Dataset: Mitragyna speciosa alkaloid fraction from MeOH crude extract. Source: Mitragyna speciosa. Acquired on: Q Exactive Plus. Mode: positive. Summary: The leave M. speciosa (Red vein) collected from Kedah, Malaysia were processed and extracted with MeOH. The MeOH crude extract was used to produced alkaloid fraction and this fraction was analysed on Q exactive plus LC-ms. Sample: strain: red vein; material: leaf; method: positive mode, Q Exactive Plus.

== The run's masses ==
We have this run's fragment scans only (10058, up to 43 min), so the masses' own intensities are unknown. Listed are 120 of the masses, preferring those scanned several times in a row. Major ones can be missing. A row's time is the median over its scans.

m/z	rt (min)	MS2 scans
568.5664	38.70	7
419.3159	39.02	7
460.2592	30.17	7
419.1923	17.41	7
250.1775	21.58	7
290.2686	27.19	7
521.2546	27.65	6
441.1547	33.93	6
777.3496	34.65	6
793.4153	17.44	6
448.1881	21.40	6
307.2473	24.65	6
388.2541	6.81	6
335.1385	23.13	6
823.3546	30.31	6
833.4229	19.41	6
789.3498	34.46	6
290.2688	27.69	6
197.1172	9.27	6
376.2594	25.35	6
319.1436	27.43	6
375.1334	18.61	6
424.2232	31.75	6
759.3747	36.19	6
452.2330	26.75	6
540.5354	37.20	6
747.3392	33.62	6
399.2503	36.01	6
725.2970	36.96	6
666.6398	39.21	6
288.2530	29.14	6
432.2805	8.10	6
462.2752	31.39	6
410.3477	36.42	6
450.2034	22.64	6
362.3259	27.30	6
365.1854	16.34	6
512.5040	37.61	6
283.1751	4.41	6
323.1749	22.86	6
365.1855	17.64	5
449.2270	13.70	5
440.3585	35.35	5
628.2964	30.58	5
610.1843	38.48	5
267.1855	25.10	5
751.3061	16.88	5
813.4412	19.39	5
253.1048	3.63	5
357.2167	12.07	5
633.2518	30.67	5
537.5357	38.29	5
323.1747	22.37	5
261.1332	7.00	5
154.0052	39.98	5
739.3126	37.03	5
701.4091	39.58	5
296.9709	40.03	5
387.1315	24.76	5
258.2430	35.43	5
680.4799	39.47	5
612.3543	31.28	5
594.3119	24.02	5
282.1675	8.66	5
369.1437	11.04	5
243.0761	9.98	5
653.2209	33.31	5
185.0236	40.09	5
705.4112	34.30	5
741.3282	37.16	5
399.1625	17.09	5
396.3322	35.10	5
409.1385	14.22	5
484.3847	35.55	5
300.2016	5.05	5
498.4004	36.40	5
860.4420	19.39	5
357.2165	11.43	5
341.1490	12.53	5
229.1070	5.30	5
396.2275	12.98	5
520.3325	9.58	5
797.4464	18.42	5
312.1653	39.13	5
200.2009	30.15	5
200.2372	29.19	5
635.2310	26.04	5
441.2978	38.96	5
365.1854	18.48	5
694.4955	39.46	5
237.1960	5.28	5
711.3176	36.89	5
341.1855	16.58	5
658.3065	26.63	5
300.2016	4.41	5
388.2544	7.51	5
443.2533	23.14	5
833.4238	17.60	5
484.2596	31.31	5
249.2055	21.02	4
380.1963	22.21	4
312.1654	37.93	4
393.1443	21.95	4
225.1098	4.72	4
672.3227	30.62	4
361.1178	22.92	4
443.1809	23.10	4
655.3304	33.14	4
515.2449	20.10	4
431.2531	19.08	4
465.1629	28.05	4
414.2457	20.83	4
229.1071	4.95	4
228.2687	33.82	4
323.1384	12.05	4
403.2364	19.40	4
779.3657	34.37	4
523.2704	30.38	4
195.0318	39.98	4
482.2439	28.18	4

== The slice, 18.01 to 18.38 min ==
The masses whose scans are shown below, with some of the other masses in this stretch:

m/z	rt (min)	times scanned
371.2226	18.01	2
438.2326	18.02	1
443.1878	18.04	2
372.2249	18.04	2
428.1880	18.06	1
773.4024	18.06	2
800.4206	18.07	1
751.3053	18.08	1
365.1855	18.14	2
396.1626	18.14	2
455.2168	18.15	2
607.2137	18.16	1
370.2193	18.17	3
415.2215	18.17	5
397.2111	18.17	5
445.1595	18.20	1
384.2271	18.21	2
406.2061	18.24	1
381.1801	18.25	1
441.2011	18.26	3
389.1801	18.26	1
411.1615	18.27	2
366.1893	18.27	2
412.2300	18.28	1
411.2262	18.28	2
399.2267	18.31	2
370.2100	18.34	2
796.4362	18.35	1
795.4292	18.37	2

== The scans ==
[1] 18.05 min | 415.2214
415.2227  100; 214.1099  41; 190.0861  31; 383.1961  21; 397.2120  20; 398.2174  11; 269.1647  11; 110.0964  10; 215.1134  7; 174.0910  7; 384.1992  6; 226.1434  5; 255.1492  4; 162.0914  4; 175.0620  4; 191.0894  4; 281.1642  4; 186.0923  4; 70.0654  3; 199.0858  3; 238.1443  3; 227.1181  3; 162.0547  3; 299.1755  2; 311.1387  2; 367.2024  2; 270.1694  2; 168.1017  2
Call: [M+H]+ of C23H30N2O5; probably 7-Hydroxymitragynine, CCC1CN2CCC3(O)C(=Nc4cccc(OC)c43)C2CC1C(=COC)C(=O)OC or a near isomer. (p = 0.72).
Assigned peaks: 415.2227: precursor; 397.2120: C23H29N2O4+; 383.1961: C22H27N2O4+; 367.2024: C22H27N2O3+; 311.1387: C18H19N2O3+; 299.1755: C18H23N2O2+; 281.1642: C18H21N2O+; 269.1647: C17H21N2O+; 255.1492: C16H19N2O+; 238.1443: C13H20NO3+; 227.1181: C14H15N2O+; 226.1434: C12H20NO3+; 214.1099: C13H14N2O+•; 199.0858: C12H11N2O+; 190.0861: C11H12NO2+; 186.0923: C12H12NO+; 175.0620: C10H9NO2+•; 174.0910: C11H12NO+; 168.1017: C9H14NO2+; 162.0914: C10H12NO+; 162.0547: C9H8NO2+; 110.0964: C7H12N+; 70.0654: C4H8N+

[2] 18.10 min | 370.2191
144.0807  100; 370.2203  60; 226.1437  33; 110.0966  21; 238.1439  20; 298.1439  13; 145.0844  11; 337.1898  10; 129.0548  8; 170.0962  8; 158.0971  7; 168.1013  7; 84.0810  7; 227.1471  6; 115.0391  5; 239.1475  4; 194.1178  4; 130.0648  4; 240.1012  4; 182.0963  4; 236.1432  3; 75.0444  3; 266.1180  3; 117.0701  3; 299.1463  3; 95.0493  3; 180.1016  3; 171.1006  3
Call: [M+H]+ of C22H28N2O3; best candidate, uncertain: Hirsutine, CCC1CN2CCc3c([nH]c4ccccc34)C2CC1C(=COC)C(=O)OC. What was isolated is the M+1 isotope of that ion. (p = 0.59)

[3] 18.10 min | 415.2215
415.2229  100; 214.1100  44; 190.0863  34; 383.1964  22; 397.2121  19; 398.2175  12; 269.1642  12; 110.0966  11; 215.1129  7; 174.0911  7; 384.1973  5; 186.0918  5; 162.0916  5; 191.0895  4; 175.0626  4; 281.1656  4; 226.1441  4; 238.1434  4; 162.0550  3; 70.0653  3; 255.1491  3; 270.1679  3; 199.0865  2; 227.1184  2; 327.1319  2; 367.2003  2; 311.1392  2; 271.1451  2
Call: [M+H]+ of C23H30N2O5; probably 7-Hydroxymitragynine, CCC1CN2CCC3(O)C(=Nc4cccc(OC)c43)C2CC1C(=COC)C(=O)OC or a near isomer. (p = 0.72).
Assigned peaks: 415.2229: precursor; 397.2121: C23H29N2O4+; 383.1964: C22H27N2O4+; 367.2003: C22H27N2O3+; 311.1392: C18H19N2O3+; 281.1656: C18H21N2O+; 271.1451: C16H19N2O2+; 269.1642: C17H21N2O+; 255.1491: C16H19N2O+; 238.1434: C13H20NO3+; 227.1184: C14H15N2O+; 226.1441: C12H20NO3+; 214.1100: C13H14N2O+•; 199.0865: C12H11N2O+; 190.0863: C11H12NO2+; 186.0918: C12H12NO+; 174.0911: C11H12NO+; 162.0916: C10H12NO+; 162.0550: C9H8NO2+; 110.0966: C7H12N+; 70.0653: C4H8N+

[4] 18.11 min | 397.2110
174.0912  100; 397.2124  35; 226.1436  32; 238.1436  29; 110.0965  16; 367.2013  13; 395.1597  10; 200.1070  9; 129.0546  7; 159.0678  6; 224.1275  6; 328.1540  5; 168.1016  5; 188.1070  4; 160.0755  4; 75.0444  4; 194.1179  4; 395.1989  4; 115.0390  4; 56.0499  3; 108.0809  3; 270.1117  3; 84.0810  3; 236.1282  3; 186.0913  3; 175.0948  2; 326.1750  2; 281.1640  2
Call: Ion formula C23H29N2O4+; adduct and structure open. Possibly formed in the source. (p = 0.99).
Assigned peaks: 397.2124: precursor; 367.2013: C22H27N2O3+; 328.1540: C19H22NO4+; 238.1436: C13H20NO3+; 226.1436: C12H20NO3+; 224.1275: C12H18NO3+; 200.1070: C13H14NO+; 188.1070: C12H14NO+; 174.0912: C11H12NO+; 168.1016: C9H14NO2+; 160.0755: C10H10NO+; 129.0546: C6H9O3+; 110.0965: C7H12N+; 75.0444: C3H7O2+

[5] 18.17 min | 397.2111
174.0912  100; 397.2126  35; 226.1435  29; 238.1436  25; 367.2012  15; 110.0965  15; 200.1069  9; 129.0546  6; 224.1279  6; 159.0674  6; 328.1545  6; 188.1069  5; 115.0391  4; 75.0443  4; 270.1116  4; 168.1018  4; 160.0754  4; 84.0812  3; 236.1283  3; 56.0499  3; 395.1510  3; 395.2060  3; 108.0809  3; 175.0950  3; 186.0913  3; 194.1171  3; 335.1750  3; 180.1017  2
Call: Ion formula C23H29N2O4+; adduct and structure open. Possibly formed in the source. (p = 0.99).
Assigned peaks: 367.2012: C22H27N2O3+; 328.1545: C19H22NO4+; 238.1436: C13H20NO3+; 226.1435: C12H20NO3+; 224.1279: C12H18NO3+; 200.1069: C13H14NO+; 188.1069: C12H14NO+; 174.0912: C11H12NO+; 129.0546: C6H9O3+; 115.0391: C5H7O3+; 110.0965: C7H12N+; 75.0443: C3H7O2+

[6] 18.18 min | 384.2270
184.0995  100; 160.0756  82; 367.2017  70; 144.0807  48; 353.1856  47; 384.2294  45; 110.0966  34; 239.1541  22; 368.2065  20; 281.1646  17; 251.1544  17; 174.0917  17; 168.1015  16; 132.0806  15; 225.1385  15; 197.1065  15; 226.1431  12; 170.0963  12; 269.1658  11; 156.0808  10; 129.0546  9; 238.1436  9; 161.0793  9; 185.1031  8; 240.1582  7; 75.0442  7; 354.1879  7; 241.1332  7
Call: Best ion formula, uncertain: C22H30N3O3+. (p = 0.85).
Assigned peaks: 384.2294: precursor; 367.2017: C22H27N2O3+; 353.1856: C21H25N2O3+; 281.1646: C18H21N2O+; 269.1658: C17H21N2O+; 251.1544: C17H19N2+; 241.1332: C15H17N2O+; 239.1541: C16H19N2+; 238.1436: C13H20NO3+; 226.1431: C12H20NO3+; 225.1385: C15H17N2+; 197.1065: C13H13N2+; 184.0995: C12H12N2+•; 174.0917: C11H12NO+; 170.0963: C12H12N+; 168.1015: C9H14NO2+; 160.0756: C10H10NO+; 156.0808: C11H10N+; 144.0807: C10H10N+; 132.0806: C9H10N+; 129.0546: C6H9O3+; 110.0966: C7H12N+; 75.0442: C3H7O2+

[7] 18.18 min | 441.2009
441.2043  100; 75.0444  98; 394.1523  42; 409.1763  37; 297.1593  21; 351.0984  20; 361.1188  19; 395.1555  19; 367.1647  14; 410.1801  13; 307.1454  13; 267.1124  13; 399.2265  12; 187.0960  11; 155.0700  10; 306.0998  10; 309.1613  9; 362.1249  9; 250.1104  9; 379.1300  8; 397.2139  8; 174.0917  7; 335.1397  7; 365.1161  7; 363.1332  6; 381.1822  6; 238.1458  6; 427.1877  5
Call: Likely formula C24H28N2O6 ([M+H]+, ion C24H29N2O6+). (p = 0.92).
Assigned peaks: 441.2043: precursor; 427.1877: C23H27N2O6+; 409.1763: C23H25N2O5+; 397.2139: C23H29N2O4+; 394.1523: C22H22N2O5+•; 381.1822: C22H25N2O4+; 379.1300: C21H19N2O5+; 367.1647: C21H23N2O4+; 363.1332: C21H19N2O4+; 361.1188: C21H17N2O4+; 335.1397: C20H19N2O3+; 309.1613: C19H21N2O2+; 307.1454: C19H19N2O2+; 306.0998: C18H14N2O3+•; 297.1593: C18H21N2O2+; 267.1124: C16H15N2O2+; 187.0960: C9H15O4+; 174.0917: C11H12NO+; 155.0700: C8H11O3+; 75.0444: C3H7O2+

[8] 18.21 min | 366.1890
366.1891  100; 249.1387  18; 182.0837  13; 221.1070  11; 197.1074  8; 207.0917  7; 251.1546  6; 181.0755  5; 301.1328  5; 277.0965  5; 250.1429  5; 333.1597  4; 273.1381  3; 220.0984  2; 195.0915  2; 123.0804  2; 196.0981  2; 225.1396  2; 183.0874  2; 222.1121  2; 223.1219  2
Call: Likely formula C22H24N2O3 ([M+H]+, ion C22H25N2O3+). What was isolated is the M+1 isotope of that ion. (p = 0.78)

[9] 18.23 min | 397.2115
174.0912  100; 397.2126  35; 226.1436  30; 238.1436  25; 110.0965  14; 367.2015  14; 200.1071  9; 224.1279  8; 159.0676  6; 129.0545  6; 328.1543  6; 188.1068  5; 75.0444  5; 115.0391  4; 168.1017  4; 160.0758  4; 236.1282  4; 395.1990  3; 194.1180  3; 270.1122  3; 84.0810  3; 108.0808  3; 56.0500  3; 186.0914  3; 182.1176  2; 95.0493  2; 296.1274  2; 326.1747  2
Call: Ion formula C23H29N2O4+; adduct and structure open. Possibly formed in the source. (p = 0.99).
Assigned peaks: 397.2126: precursor; 367.2015: C22H27N2O3+; 328.1543: C19H22NO4+; 238.1436: C13H20NO3+; 226.1436: C12H20NO3+; 224.1279: C12H18NO3+; 200.1071: C13H14NO+; 188.1068: C12H14NO+; 174.0912: C11H12NO+; 168.1017: C9H14NO2+; 129.0545: C6H9O3+; 115.0391: C5H7O3+; 110.0965: C7H12N+; 75.0444: C3H7O2+

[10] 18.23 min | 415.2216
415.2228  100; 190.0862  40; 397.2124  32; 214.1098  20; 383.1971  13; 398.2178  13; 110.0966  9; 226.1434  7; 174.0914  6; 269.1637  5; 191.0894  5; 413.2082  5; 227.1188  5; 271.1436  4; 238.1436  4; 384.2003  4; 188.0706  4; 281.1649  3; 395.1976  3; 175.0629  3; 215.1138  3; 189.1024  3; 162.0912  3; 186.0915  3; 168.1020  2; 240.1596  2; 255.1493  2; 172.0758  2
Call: 7-Hydroxymitragynine, CCC1CN2CCC3(O)C(=Nc4cccc(OC)c43)C2CC1C(=COC)C(=O)OC or a close isomer (C23H30N2O5, [M+H]+). (p = 0.94).
Assigned peaks: 415.2228: precursor; 397.2124: C23H29N2O4+; 383.1971: C22H27N2O4+; 281.1649: C18H21N2O+; 271.1436: C16H19N2O2+; 269.1637: C17H21N2O+; 255.1493: C16H19N2O+; 240.1596: C13H22NO3+; 238.1436: C13H20NO3+; 227.1188: C14H15N2O+; 226.1434: C12H20NO3+; 214.1098: C13H14N2O+•; 190.0862: C11H12NO2+; 189.1024: C11H13N2O+; 188.0706: C11H10NO2+; 186.0915: C12H12NO+; 174.0914: C11H12NO+; 172.0758: C11H10NO+; 168.1020: C9H14NO2+; 162.0912: C10H12NO+; 110.0966: C7H12N+

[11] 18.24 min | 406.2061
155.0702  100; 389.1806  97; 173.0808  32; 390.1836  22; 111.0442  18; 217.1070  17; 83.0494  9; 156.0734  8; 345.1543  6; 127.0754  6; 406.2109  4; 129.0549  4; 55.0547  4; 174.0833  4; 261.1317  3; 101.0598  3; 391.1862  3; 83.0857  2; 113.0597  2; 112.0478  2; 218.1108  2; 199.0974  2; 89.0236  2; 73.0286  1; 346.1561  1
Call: [M+NH4]+ of C18H28O9; best candidate, uncertain: 1,4,7,14,17-pentaoxacyclotricosane-8,13,18,23-tetrone, O=C1CCCCC(=O)OCCOC(=O)CCCCC(=O)OCCOCCO1. (p = 0.65).
Assigned peaks: 406.2109: precursor; 389.1806: C18H29O9+; 345.1543: C16H25O8+; 217.1070: C10H17O5+; 173.0808: C8H13O4+; 155.0702: C8H11O3+; 127.0754: C7H11O2+; 111.0442: C6H7O2+; 83.0494: C5H7O+
Possible structures for C18H28O9 [M+NH4]+ (probability): 1,4,7,14,17-pentaoxacyclotricosane-8,13,18,23-tetrone, O=C1CCCCC(=O)OCCOC(=O)CCCCC(=O)OCCOCCO1 0.65; something else 0.35

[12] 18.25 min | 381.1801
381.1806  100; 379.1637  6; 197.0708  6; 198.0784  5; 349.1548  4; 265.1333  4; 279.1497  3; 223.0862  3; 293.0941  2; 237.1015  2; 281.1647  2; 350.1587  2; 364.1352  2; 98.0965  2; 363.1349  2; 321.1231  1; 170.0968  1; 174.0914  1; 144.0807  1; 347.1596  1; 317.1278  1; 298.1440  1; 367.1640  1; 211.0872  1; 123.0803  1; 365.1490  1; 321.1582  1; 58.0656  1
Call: Ion formula C22H25N2O4+; adduct and structure open. Possibly formed in the source. (p = 0.97).
Assigned peaks: 381.1806: precursor; 367.1640: C21H23N2O4+; 365.1490: C21H21N2O4+; 349.1548: C21H21N2O3+; 321.1582: C20H21N2O2+; 321.1231: C19H17N2O3+; 317.1278: C20H17N2O2+; 298.1440: C18H20NO3+; 281.1647: C18H21N2O+; 279.1497: C18H19N2O+; 265.1333: C17H17N2O+; 237.1015: C15H13N2O+; 223.0862: C14H11N2O+; 211.0872: C13H11N2O+; 198.0784: C12H10N2O+•; 197.0708: C12H9N2O+; 174.0914: C11H12NO+; 170.0968: C12H12N+; 144.0807: C10H10N+; 123.0803: C8H11O+; 98.0965: C6H12N+; 58.0656: C3H8N+

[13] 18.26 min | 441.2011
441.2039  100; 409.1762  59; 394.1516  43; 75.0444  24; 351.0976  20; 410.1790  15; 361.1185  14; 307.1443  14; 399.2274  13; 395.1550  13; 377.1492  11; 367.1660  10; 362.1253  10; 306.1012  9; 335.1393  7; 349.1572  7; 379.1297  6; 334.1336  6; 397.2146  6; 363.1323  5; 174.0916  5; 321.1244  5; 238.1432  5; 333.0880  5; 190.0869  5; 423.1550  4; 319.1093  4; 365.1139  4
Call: Likely formula C24H28N2O6 ([M+H]+, ion C24H29N2O6+). (p = 0.92).
Assigned peaks: 441.2039: precursor; 409.1762: C23H25N2O5+; 397.2146: C23H29N2O4+; 394.1516: C22H22N2O5+•; 379.1297: C21H19N2O5+; 377.1492: C22H21N2O4+; 367.1660: C21H23N2O4+; 363.1323: C21H19N2O4+; 362.1253: C21H18N2O4+•; 361.1185: C21H17N2O4+; 335.1393: C20H19N2O3+; 321.1244: C19H17N2O3+; 307.1443: C19H19N2O2+; 306.1012: C18H14N2O3+•; 238.1432: C13H20NO3+; 190.0869: C11H12NO2+; 174.0916: C11H12NO+; 75.0444: C3H7O2+

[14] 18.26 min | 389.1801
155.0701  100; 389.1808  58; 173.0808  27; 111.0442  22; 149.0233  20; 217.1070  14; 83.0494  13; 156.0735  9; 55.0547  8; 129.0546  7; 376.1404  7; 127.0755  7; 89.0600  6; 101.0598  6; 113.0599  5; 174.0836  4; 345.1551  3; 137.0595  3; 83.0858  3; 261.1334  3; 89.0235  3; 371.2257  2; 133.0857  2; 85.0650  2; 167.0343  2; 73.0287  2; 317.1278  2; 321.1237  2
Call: Comes out with scan 11, and the two masses fit one molecule, C18H28O9, as [M+NH4]+ there and [M+H]+ here. [M+H]+ of C18H28O9; best candidate, uncertain: 1,4,7,14,17-pentaoxacyclotricosane-8,13,18,23-tetrone, O=C1CCCCC(=O)OCCOC(=O)CCCCC(=O)OCCOCCO1. (p = 0.64).
Assigned peaks: 389.1808: precursor; 217.1070: C10H17O5+; 173.0808: C8H13O4+; 155.0701: C8H11O3+; 149.0233: C8H5O3+; 129.0546: C6H9O3+; 127.0755: C7H11O2+; 113.0599: C6H9O2+; 111.0442: C6H7O2+; 101.0598: C5H9O2+; 89.0600: C4H9O2+; 83.0494: C5H7O+; 55.0547: C4H7+
Possible structures for C18H28O9 [M+H]+ (probability): 1,4,7,14,17-pentaoxacyclotricosane-8,13,18,23-tetrone, O=C1CCCCC(=O)OCCOC(=O)CCCCC(=O)OCCOCCO1 0.64; something else 0.36

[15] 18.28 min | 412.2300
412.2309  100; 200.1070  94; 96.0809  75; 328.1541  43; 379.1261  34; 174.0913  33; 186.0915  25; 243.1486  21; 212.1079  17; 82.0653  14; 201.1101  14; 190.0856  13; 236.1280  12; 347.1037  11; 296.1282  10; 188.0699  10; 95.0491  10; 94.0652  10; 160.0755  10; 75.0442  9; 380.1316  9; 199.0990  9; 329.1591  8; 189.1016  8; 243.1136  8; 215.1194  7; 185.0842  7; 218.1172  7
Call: Fragments with one fitting formula: 96.0809 C6H10N+, 94.0652 C6H8N+, 82.0653 C5H8N+, 75.0442 C3H7O2+.

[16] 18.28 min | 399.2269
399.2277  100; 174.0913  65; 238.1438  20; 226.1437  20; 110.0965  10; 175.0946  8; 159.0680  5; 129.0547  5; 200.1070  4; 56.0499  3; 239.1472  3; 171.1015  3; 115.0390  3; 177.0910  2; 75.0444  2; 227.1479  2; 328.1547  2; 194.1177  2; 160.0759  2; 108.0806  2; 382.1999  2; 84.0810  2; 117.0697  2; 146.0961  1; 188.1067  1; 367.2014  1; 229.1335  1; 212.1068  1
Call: [M+H]+, C23H30N2O4, C1C(CC)C(C(=COC)C(=O)OC)CC2c3[nH]c4cccc(OC)c4c3CCN12, Mitragynine [level 2].
Assigned peaks: 399.2277: precursor; 367.2014: C22H27N2O3+; 328.1547: C19H22NO4+; 238.1438: C13H20NO3+; 229.1335: C14H17N2O+; 226.1437: C12H20NO3+; 212.1068: C14H14NO+; 200.1070: C13H14NO+; 194.1177: C11H16NO2+; 188.1067: C12H14NO+; 174.0913: C11H12NO+; 171.1015: C9H15O3+; 160.0759: C10H10NO+; 146.0961: C10H12N+; 129.0547: C6H9O3+; 110.0965: C7H12N+; 108.0806: C7H10N+; 84.0810: C5H10N+ tetrahydropyridinium (piperidine type)

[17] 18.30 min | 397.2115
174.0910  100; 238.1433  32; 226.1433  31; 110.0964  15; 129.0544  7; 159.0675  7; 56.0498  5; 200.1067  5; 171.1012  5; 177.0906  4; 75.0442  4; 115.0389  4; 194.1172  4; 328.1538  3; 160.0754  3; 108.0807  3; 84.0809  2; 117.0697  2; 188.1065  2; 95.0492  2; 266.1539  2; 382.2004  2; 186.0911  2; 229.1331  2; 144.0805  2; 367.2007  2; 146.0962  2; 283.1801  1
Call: Likely formula C23H28N2O4 ([M+H]+, ion C23H29N2O4+). (p = 0.90).
Assigned peaks: 238.1433: C13H20NO3+; 226.1433: C12H20NO3+; 200.1067: C13H14NO+; 174.0910: C11H12NO+; 171.1012: C9H15O3+; 129.0544: C6H9O3+; 110.0964: C7H12N+; 56.0498: C3H6N+
Possible structures for C23H28N2O4 [M+H]+ (probability): Paynantheine, C=CC1CN2CCc3c([nH]c4cccc(OC)c34)C2CC1C(=COC)C(=O)OC 0.30; something else 0.70

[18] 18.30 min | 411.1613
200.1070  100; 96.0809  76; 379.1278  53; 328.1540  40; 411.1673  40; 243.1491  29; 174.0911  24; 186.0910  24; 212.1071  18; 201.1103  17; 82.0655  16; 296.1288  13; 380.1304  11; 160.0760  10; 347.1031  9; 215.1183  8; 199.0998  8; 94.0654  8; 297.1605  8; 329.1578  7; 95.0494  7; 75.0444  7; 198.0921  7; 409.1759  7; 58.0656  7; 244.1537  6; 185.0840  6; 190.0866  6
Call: Appears at about the same time as scan 11, and the two masses fit one molecule, C18H28O9, as [M+NH4]+ there and [M+Na]+ here. That would make the ion C18H28NaO9+.

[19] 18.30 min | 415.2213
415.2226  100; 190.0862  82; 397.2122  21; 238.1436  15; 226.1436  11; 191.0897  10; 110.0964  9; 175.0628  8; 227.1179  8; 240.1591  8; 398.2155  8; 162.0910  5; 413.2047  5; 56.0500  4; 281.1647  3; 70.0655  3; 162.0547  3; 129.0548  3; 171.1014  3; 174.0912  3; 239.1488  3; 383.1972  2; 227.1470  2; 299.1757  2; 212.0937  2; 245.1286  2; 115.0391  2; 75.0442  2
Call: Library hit: 7-Hydroxymitragynine; C23H30N2O5; [M+H]+; CCC1CN2CCC3(O)C(=Nc4cccc(OC)c43)C2CC1C(=COC)C(=O)OC.
Assigned peaks: 415.2226: precursor; 397.2122: C23H29N2O4+; 299.1757: C18H23N2O2+ (*C1CC2C3=Nc4cccc(OC)c4C3(O)CCN2CC1CC); 281.1647: C18H21N2O+; 240.1591: C13H22NO3+; 238.1436: C13H20NO3+; 227.1179: C14H15N2O+; 226.1436: C12H20NO3+; 190.0862: C11H12NO2+; 175.0628: C10H9NO2+•; 174.0912: C11H12NO+; 171.1014: C9H15O3+; 162.0910: C10H12NO+; 162.0547: C9H8NO2+; 129.0548: C6H9O3+; 110.0964: C7H12N+

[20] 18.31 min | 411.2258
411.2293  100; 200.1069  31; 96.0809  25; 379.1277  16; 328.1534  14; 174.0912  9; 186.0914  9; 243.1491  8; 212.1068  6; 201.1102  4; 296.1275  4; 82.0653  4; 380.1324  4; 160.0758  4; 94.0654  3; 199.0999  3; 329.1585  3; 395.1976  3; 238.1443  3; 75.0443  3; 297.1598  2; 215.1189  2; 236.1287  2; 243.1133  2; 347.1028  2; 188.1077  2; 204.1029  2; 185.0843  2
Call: Fragments with one fitting formula: 96.0809 C6H10N+, 94.0654 C6H8N+, 82.0653 C5H8N+, 75.0443 C3H7O2+.

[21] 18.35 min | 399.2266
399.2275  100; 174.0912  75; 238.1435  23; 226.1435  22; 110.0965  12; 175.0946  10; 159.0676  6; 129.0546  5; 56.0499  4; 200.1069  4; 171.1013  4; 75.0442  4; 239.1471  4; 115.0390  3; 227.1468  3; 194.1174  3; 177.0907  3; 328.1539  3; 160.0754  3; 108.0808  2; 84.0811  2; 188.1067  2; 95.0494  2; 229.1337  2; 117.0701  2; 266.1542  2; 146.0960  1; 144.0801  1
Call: [M+H]+, C23H30N2O4, CCC1CN2CCc3c([nH]c4cccc(OC)c34)C2CC1C(=COC)C(=O)OC, Mitragynine [level 2].
Assigned peaks: 399.2275: precursor; 328.1539: C19H22NO4+; 238.1435: C13H20NO3+; 229.1337: C14H17N2O+; 226.1435: C12H20NO3+; 200.1069: C13H14NO+; 194.1174: C11H16NO2+; 188.1067: C12H14NO+; 174.0912: C11H12NO+; 171.1013: C9H15O3+; 160.0754: C10H10NO+; 146.0960: C10H12N+; 144.0801: C10H10N+; 129.0546: C6H9O3+; 110.0965: C7H12N+; 108.0808: C7H10N+; 84.0811: C5H10N+ tetrahydropyridinium (piperidine type)

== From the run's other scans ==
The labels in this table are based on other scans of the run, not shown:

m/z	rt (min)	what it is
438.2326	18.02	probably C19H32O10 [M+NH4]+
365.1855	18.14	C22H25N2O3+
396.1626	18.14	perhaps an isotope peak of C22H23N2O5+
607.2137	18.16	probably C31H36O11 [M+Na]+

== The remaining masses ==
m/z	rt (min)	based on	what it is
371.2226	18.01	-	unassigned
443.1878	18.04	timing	probably [M+Na]+ of the molecule that gives 438.2326 (C19H32O10)
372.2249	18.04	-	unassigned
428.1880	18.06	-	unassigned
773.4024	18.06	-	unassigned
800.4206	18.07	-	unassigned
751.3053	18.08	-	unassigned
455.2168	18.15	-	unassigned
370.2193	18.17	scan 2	perhaps an isotope peak of C22H29N2O3+
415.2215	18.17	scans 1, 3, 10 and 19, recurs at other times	likely 7-Hydroxymitragynine or an isomer, C23H30N2O5 [M+H]+ (perhaps background, or a peak's tail)
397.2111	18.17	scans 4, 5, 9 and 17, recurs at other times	probably C23H28N2O4 [M+H]+ (perhaps background, or a peak's tail)
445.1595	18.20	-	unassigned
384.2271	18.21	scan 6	tentatively C22H30N3O3+
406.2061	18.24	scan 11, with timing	probably [M+NH4]+ of the molecule that gives 389.1801 (C18H28O9), usually a lab contaminant
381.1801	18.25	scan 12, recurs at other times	C22H25N2O4+ (perhaps background, or a peak's tail)
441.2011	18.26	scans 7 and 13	probably C24H28N2O6 [M+H]+
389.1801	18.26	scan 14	tentatively 1,4,7,14,17-pentaoxacyclotricosane-8,13,18,23-tetrone, C18H28O9 [M+H]+, usually a lab contaminant
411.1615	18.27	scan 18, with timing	probably [M+Na]+ of the molecule that gives 389.1801 (C18H28O9), usually a lab contaminant
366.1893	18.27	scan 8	perhaps an isotope peak of C22H25N2O3+
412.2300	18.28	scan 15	unassigned
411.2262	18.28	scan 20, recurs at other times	unassigned (perhaps background, or a peak's tail)
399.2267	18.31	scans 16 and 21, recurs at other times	putatively Mitragynine, C23H30N2O4 [M+H]+ (perhaps background, or a peak's tail)
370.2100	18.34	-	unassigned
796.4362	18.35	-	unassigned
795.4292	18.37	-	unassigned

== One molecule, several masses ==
- At 18.02 min, 2 masses probably come from one molecule, C19H32O10: 438.2326 [M+NH4]+ and 443.1878 [M+Na]+.
- At 18.26 min, 3 masses probably come from one molecule, tentatively 1,4,7,14,17-pentaoxacyclotricosane-8,13,18,23-tetrone (C18H28O9), usually a lab contaminant: 389.1801 [M+H]+, 411.1615 [M+Na]+ and 406.2061 [M+NH4]+.